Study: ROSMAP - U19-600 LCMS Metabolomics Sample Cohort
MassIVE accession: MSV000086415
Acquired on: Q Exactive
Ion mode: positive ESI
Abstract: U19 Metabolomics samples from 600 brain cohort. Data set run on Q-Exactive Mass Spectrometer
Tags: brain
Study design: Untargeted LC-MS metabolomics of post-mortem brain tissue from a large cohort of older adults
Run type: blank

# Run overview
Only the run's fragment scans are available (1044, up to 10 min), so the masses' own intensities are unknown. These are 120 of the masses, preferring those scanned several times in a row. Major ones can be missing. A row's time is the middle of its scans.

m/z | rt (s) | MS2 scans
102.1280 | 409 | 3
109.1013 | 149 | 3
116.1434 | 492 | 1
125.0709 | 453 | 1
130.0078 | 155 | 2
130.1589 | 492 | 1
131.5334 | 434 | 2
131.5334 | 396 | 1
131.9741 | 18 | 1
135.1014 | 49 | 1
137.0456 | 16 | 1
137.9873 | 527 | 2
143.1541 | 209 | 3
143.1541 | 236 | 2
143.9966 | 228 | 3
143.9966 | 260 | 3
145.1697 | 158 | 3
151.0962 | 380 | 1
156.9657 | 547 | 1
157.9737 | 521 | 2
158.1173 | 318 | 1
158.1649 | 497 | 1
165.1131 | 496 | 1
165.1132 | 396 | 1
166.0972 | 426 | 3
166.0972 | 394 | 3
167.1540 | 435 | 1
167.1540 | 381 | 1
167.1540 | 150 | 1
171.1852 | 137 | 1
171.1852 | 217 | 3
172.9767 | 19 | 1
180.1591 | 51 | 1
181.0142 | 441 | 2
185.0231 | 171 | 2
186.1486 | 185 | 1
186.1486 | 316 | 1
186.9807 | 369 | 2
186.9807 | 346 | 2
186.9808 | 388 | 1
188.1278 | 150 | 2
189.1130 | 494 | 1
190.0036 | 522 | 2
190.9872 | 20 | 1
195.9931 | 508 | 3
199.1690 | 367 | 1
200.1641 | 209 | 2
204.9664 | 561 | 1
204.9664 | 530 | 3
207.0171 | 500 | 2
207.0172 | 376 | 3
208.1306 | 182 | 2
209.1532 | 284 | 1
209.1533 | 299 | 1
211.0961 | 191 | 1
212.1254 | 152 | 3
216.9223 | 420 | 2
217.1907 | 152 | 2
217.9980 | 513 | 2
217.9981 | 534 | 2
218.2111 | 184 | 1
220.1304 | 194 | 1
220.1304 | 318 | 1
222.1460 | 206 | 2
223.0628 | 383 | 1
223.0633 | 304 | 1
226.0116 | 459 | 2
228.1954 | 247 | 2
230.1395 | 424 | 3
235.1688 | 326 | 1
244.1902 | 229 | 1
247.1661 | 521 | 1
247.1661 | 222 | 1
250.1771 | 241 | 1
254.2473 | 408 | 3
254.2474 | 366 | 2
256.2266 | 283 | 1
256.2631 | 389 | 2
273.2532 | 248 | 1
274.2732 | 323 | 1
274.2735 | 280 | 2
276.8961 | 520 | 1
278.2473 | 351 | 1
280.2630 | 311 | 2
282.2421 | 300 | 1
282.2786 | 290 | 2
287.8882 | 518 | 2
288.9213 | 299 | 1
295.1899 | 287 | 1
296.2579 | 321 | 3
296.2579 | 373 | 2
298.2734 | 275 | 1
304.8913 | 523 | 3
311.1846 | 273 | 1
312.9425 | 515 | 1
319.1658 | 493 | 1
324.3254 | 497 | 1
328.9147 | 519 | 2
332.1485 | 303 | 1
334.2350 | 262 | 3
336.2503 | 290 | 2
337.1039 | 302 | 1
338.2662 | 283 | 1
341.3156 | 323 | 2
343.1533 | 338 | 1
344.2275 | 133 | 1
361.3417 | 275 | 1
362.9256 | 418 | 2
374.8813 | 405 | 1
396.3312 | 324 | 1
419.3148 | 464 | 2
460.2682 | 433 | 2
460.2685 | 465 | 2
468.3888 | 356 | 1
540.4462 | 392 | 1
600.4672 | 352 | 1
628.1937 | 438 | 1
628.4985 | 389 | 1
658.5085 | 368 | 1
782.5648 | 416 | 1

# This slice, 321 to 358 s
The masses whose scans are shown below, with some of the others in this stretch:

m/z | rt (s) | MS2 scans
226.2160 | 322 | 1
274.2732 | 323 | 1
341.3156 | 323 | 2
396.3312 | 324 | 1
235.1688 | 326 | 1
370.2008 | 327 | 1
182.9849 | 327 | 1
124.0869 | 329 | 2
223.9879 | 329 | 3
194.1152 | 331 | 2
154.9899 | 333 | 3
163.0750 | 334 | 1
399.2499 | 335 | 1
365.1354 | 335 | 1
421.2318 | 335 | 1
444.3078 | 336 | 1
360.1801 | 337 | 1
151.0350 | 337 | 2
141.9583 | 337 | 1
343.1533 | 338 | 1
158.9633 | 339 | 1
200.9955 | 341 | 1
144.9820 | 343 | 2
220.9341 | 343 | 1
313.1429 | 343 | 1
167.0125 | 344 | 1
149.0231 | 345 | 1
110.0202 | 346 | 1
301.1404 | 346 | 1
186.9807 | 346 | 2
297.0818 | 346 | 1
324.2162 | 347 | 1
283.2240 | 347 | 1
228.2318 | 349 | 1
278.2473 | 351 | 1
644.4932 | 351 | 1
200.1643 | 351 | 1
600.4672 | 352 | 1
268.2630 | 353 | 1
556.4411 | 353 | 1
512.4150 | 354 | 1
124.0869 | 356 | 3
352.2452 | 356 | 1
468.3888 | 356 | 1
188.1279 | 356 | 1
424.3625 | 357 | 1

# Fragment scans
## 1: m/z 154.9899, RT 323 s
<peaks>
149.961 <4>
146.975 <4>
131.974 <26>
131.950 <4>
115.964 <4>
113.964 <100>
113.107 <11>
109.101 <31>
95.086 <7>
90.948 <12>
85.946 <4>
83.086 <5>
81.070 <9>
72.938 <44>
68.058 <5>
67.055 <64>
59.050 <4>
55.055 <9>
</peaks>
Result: Likely iron adduct ion: FeC4H7N2O+. Confidence 0.94.

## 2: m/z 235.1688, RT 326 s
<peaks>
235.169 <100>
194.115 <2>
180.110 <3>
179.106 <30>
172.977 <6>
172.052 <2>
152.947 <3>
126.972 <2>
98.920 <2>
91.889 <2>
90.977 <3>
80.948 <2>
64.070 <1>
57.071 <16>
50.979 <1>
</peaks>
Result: [M+H]+ of C15H22O2, probably 3,5-Ditert-butyl-4-hydroxybenzaldehyde, CC(C)(C)c1cc(C=O)cc(C(C)(C)C)c1O. Confidence 0.84.
Peaks:
  57.071 C4H9+
  179.106 C11H15O2+
  235.169 precursor
Structure candidates for C15H22O2 [M+H]+, most likely first:
  3,5-Ditert-butyl-4-hydroxybenzaldehyde, CC(C)(C)c1cc(C=O)cc(C(C)(C)C)c1O (84%)
  3,5-Di-tert-butylsalicylaldehyde, CC(C)(C)c1cc(C=O)c(O)c(C(C)(C)C)c1 (8%)
  something else (8%)

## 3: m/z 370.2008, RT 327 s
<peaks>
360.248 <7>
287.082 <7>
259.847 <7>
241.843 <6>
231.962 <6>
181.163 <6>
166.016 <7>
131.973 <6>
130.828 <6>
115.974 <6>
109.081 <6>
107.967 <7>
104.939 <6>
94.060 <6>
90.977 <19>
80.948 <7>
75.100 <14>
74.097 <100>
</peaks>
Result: Ion formula probably C22H28NO4+. This ion alone may not settle the call. Confidence 0.60.
Peaks:
  74.097 C4H12N+

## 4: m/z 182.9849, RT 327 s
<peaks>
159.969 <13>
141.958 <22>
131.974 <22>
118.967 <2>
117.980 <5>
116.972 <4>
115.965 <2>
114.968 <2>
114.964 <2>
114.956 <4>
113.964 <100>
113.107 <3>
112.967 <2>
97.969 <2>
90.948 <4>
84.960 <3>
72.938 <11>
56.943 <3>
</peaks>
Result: Likely inorganic or metal-containing ion. Confidence 0.80.

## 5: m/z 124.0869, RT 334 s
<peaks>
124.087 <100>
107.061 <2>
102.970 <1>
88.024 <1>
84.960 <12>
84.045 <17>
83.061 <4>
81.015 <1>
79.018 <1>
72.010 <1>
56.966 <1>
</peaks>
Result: Ion formula probably C6H10N3+.

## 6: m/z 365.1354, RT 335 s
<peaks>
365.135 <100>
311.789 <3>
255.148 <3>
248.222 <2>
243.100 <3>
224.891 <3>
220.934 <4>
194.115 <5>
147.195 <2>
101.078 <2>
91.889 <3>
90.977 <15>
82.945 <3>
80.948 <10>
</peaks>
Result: Ion formula probably C20H22NaO5+. This ion alone may not settle the call.

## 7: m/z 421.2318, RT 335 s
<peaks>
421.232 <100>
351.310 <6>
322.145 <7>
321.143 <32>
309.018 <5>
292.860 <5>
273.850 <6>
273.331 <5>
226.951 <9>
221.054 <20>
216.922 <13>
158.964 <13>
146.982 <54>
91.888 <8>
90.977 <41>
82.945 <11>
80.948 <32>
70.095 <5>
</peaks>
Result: [M+Na]+ of C18H39O7P, probably Tri(butoxyethyl)phosphate, CCCCOCCOP(=O)(OCCOCCCC)OCCOCCCC.

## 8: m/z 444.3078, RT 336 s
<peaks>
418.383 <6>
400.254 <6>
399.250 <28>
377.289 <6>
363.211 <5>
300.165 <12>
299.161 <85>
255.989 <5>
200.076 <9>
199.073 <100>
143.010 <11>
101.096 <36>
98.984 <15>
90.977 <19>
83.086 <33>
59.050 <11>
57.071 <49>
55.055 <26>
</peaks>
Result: Likely formula C20H43O7P ([M+NH4]+, ion C20H47NO7P+). Confidence 0.86.
Peaks:
  55.055 C4H7+
  57.071 C4H9+
  59.050 C3H7O+
  83.086 C6H11+
  98.984 H4O4P+
  101.096 C6H13O+
  143.010 C2H8O5P+
  199.073 C6H16O5P+
  299.161 C12H28O6P+
  399.250 C18H40O7P+

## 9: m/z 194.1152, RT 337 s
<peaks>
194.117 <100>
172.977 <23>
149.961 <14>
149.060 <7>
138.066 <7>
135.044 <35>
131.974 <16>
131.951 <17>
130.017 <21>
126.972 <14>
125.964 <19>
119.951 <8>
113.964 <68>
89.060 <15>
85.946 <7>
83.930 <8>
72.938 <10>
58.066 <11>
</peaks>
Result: Likely inorganic or metal-containing ion. This scan alone may not settle the call. Confidence 0.77.

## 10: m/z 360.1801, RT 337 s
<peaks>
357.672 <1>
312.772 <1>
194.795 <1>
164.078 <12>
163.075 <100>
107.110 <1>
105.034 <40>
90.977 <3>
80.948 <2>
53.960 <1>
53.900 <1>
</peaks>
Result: [M+NH4]+ of C20H22O5; best candidate, uncertain: Di(propylene glycol) dibenzoate, CC(COCC(C)OC(=O)c1ccccc1)OC(=O)c1ccccc1. Confidence 0.63. Class: Benzene and substituted derivatives.
Peaks:
  105.034 C7H5O+
  163.075 C10H11O2+
Structure candidates for C20H22O5 [M+NH4]+, most likely first:
  Di(propylene glycol) dibenzoate, CC(COCC(C)OC(=O)c1ccccc1)OC(=O)c1ccccc1 (63%)
  2-(2-benzoyloxypropoxy)propyl benzoate, CC(COC(=O)c1ccccc1)OCC(C)OC(=O)c1ccccc1 (14%)
  2-(1-benzoyloxypropan-2-yloxy)propyl benzoate, CC(COC(=O)c1ccccc1)OC(C)COC(=O)c1ccccc1 (6%)
  3-(3-benzoyloxypropoxy)propyl benzoate, O=C(OCCCOCCCOC(=O)c1ccccc1)c1ccccc1 (4%)
  something else (13%)

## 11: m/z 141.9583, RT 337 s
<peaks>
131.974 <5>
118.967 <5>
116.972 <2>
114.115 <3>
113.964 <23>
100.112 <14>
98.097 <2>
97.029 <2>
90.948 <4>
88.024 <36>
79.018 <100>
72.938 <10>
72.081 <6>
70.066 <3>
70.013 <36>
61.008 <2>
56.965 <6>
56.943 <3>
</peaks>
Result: Likely iron adduct ion: FeC3H4NO2+. This scan alone may not settle the call. Confidence 0.95.

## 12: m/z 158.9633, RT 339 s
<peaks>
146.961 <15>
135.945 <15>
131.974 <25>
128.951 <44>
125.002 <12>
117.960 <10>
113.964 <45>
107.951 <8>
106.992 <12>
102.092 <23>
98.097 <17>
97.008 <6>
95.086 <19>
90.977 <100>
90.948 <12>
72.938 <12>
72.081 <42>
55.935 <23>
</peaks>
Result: Likely salt cluster ion. This scan alone may not settle the call. Confidence 0.66.

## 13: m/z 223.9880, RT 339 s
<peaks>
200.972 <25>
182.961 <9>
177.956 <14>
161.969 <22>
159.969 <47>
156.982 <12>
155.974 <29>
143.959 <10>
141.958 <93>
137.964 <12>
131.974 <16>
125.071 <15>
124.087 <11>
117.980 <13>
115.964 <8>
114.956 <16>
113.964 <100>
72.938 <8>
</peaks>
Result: Likely inorganic or metal-containing ion. Confidence 0.80.

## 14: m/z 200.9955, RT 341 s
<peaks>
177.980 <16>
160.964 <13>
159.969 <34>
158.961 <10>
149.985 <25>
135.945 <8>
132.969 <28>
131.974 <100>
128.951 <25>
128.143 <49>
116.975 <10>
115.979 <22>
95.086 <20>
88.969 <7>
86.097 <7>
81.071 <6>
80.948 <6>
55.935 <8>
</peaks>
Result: Likely inorganic or metal-containing ion. Confidence 0.80.

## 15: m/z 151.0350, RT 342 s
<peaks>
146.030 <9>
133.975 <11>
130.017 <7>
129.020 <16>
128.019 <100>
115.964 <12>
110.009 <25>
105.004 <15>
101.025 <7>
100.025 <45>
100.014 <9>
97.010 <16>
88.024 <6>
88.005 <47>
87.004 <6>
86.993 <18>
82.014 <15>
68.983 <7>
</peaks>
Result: Likely magnesium adduct ion: MgC5H7N2O2+. This scan alone may not settle the call. Confidence 0.77.

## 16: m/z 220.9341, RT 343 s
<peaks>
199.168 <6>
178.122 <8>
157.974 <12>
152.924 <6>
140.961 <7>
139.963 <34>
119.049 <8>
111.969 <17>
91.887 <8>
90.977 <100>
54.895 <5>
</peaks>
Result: Likely inorganic or metal-containing ion. Confidence 0.80.

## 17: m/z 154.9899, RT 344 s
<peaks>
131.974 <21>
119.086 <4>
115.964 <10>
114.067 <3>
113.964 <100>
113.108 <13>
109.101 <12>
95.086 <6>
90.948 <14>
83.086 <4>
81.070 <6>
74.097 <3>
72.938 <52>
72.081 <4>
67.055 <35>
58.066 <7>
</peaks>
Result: Likely iron adduct ion: FeC4H7N2O+. Confidence 0.94.

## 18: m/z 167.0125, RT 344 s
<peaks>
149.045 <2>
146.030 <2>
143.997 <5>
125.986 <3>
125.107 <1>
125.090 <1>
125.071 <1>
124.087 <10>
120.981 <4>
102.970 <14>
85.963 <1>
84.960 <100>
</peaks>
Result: Likely calcium adduct ion: CaC5H7N2O2+. Confidence 0.89.

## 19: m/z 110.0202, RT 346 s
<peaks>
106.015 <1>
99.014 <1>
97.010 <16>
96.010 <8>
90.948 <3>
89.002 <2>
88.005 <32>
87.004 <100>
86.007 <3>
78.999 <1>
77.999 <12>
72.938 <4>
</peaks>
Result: Likely inorganic or metal-containing ion. This scan alone may not settle the call. Confidence 0.89.

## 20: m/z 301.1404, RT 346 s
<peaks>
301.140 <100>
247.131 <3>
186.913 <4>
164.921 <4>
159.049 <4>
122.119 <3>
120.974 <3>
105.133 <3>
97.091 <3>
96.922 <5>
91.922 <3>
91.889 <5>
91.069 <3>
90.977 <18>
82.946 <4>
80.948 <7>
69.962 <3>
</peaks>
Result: Ion formula C16H22NaO4+; adduct and structure open. This scan alone may not settle the call.

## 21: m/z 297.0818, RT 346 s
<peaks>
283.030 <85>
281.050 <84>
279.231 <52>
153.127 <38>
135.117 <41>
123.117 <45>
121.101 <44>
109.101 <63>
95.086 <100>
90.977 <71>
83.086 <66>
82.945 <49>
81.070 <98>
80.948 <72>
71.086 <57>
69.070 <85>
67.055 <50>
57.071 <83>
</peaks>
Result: Likely metal adduct ion. This scan alone may not settle the call. Confidence 0.78.

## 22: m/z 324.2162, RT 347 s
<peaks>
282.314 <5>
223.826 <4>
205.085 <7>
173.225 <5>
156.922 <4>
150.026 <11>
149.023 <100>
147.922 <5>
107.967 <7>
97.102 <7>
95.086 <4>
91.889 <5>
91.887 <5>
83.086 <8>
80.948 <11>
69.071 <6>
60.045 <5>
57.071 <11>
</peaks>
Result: Ion formula C18H30NO4+; adduct and structure open. Confidence 0.90. Class: Benzene and substituted derivatives. This scan alone may not settle the call.
Peaks:
  57.071 C4H9+
  69.071 C5H9+
  83.086 C6H11+
  95.086 C7H11+
  97.102 C7H13+
  149.023 C8H5O3+

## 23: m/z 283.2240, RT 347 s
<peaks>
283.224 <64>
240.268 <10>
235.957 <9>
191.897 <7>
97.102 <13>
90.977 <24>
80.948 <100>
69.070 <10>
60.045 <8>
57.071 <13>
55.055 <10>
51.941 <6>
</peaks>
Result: Ion formula probably C15H32NaO3+. This ion alone may not settle the call.

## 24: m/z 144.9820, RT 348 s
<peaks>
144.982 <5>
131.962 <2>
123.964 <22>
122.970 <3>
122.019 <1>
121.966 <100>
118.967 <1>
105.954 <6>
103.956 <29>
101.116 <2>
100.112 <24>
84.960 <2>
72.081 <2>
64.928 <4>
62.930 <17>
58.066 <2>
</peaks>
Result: Likely inorganic or metal-containing ion. Confidence 0.80.

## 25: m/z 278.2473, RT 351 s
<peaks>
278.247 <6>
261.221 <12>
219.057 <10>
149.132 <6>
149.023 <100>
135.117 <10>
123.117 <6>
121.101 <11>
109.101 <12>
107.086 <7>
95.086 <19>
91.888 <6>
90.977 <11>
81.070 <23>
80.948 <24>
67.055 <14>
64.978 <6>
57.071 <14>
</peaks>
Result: Ion formula probably C18H32NO+. Some main peaks are unassigned, so the spectrum may be mixed.

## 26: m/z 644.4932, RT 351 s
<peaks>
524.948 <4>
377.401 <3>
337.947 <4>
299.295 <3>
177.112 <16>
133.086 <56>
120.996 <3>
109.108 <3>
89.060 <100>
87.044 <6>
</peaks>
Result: Likely formula C32H66O11 ([M+NH4]+, ion C32H70NO11+). Confidence 0.87. Class: Organooxygen compounds.
Peaks:
  87.044 C4H7O2+
  89.060 C4H9O2+
  133.086 C6H13O3+
  177.112 C8H17O4+
Structure candidates for C32H66O11 [M+NH4]+, most likely first:
  CCCCCCCCCCCCOCCOCCOCCOCCOCCOCCOCCOCCOCCOCCO (37%)
  CC(C)CC(C)CC(CC(C)C)OCCOCCOCCOCCOCCOCCOCCOCCOCCOCCO (6%)
  CCCCCCCCCCC(C)OCCOCCOCCOCCOCCOCCOCCOCCOCCOCCO (in silico) (4%)
  something else (53%)

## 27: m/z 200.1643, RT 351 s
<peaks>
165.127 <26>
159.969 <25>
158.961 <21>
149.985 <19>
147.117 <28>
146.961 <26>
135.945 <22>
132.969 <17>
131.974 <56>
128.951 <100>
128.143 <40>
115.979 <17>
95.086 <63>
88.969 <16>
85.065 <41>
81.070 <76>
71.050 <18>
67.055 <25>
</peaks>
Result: Ion formula probably C11H22NO2+. This scan alone may not settle the call. Confidence 0.86.
Peaks:
  67.055 C5H7+
  71.050 C4H7O+
  81.070 C6H9+
  85.065 C5H9O+
  95.086 C7H11+
  147.117 C11H15+
  165.127 C11H17O+

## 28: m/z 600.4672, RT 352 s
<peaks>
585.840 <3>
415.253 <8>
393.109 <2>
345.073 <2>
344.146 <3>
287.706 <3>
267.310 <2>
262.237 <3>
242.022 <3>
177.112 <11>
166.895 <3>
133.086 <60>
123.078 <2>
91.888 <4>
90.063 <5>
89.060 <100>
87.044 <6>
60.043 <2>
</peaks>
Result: Likely Polidocanol, CCCCCCCCCCCCOCCOCCOCCOCCOCCOCCOCCOCCOCCO or a close isomer (C30H62O10, [M+NH4]+). Confidence 0.85. Class: Organooxygen compounds.
Peaks:
  87.044 C4H7O2+
  89.060 C4H9O2+
  133.086 C6H13O3+
  177.112 C8H17O4+
  415.253 C18H39O10+

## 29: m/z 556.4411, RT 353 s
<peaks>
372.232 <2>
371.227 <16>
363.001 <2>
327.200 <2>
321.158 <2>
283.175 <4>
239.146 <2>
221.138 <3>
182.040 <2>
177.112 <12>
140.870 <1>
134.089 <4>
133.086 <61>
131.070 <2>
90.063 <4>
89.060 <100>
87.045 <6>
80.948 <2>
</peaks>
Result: [M+NH4]+ of C28H58O9; a weak lead is Octaethylene glycol monododecyl ether, CCCCCCCCCCCCOCCOCCOCCOCCOCCOCCOCCOCCO or something close to it. Confidence 0.55. Class: Organooxygen compounds.
Peaks:
  87.045 C4H7O2+
  89.060 C4H9O2+
  133.086 C6H13O3+
  177.112 C8H17O4+
  283.175 C12H27O7+
  371.227 C16H35O9+

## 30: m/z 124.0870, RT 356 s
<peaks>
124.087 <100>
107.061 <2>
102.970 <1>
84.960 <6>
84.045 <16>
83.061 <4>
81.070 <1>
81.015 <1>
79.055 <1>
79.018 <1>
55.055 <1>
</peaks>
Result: Ion formula probably C6H10N3+.

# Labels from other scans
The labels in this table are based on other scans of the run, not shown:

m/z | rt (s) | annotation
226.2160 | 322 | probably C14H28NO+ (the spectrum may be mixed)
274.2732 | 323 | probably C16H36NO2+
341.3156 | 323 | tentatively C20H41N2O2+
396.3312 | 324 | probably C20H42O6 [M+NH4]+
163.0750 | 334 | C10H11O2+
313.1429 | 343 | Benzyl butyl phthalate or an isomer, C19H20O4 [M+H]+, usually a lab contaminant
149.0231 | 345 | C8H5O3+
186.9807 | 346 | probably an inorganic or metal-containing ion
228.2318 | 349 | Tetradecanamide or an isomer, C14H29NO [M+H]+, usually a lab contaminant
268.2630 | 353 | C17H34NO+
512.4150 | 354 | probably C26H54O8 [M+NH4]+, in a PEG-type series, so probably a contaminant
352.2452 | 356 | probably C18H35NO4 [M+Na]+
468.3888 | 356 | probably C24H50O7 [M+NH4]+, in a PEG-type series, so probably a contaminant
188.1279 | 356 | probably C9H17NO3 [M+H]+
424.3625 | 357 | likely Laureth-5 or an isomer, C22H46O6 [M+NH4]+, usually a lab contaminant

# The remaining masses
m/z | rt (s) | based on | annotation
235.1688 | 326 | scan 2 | likely 3,5-Ditert-butyl-4-hydroxybenzaldehyde, C15H22O2 [M+H]+, usually a lab contaminant
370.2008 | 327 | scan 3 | tentatively C22H28NO4+
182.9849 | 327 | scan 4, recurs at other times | probably an inorganic or metal-containing ion (perhaps background, or a peak's tail)
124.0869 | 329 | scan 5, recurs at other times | tentatively C6H10N3+ (perhaps background, or a peak's tail)
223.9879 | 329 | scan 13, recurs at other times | probably an inorganic or metal-containing ion (perhaps background, or a peak's tail)
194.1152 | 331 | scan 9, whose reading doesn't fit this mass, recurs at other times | unassigned (perhaps background, or a peak's tail)
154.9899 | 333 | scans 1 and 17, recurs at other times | probably an iron adduct ion (perhaps background, or a peak's tail)
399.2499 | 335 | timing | probably [M+H]+ of the molecule that gives 421.2318 (likely Tri(butoxyethyl)phosphate), usually a lab contaminant
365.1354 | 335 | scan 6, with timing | probably [M+Na]+ of the molecule that gives 360.1801 (tentatively Di(propylene glycol) dibenzoate), usually a lab contaminant
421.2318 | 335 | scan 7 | likely Tri(butoxyethyl)phosphate, C18H39O7P [M+Na]+, usually a lab contaminant
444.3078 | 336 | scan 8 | probably C20H43O7P [M+NH4]+
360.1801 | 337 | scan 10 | tentatively Di(propylene glycol) dibenzoate, C20H22O5 [M+NH4]+, usually a lab contaminant
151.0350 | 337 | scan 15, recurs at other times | probably a magnesium adduct ion (perhaps background, or a peak's tail)
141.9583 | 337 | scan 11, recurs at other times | probably an iron adduct ion (perhaps background, or a peak's tail)
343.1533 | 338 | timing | probably [M+H]+ of the molecule that gives 360.1801 (tentatively Di(propylene glycol) dibenzoate), usually a lab contaminant
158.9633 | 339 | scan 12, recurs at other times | probably a salt cluster ion (perhaps background, or a peak's tail)
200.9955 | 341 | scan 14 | probably an inorganic or metal-containing ion
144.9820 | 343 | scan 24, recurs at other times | probably an inorganic or metal-containing ion (perhaps background, or a peak's tail)
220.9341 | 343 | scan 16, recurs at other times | probably an inorganic or metal-containing ion (perhaps background, or a peak's tail)
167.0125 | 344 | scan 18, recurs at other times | probably a calcium adduct ion (perhaps background, or a peak's tail)
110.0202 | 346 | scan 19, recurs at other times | probably an inorganic or metal-containing ion (perhaps background, or a peak's tail)
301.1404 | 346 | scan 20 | probably C16H22NaO4+
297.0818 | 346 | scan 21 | probably a metal adduct ion
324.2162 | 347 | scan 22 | probably C18H30NO4+
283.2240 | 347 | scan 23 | tentatively C15H32NaO3+
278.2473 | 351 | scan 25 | tentatively C18H32NO+ (the spectrum may be mixed)
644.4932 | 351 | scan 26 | probably C32H66O11 [M+NH4]+, in a PEG-type series, so probably a contaminant
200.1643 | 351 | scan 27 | tentatively C11H22NO2+
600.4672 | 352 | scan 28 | likely Polidocanol or an isomer, C30H62O10 [M+NH4]+, usually a lab contaminant
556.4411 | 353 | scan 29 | tentatively Octaethylene glycol monododecyl ether or an isomer, C28H58O9 [M+NH4]+, usually a lab contaminant
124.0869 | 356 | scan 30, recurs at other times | tentatively C6H10N3+ (perhaps background, or a peak's tail)

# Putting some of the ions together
- At 335 s, 2 masses probably come from one molecule, likely Tri(butoxyethyl)phosphate (C18H39O7P), usually a lab contaminant: 421.2318 [M+Na]+ and 399.2499 [M+H]+.
- At 337 s, 3 masses probably come from one molecule, tentatively Di(propylene glycol) dibenzoate (C20H22O5), usually a lab contaminant: 360.1801 [M+NH4]+, 343.1533 [M+H]+ and 365.1354 [M+Na]+.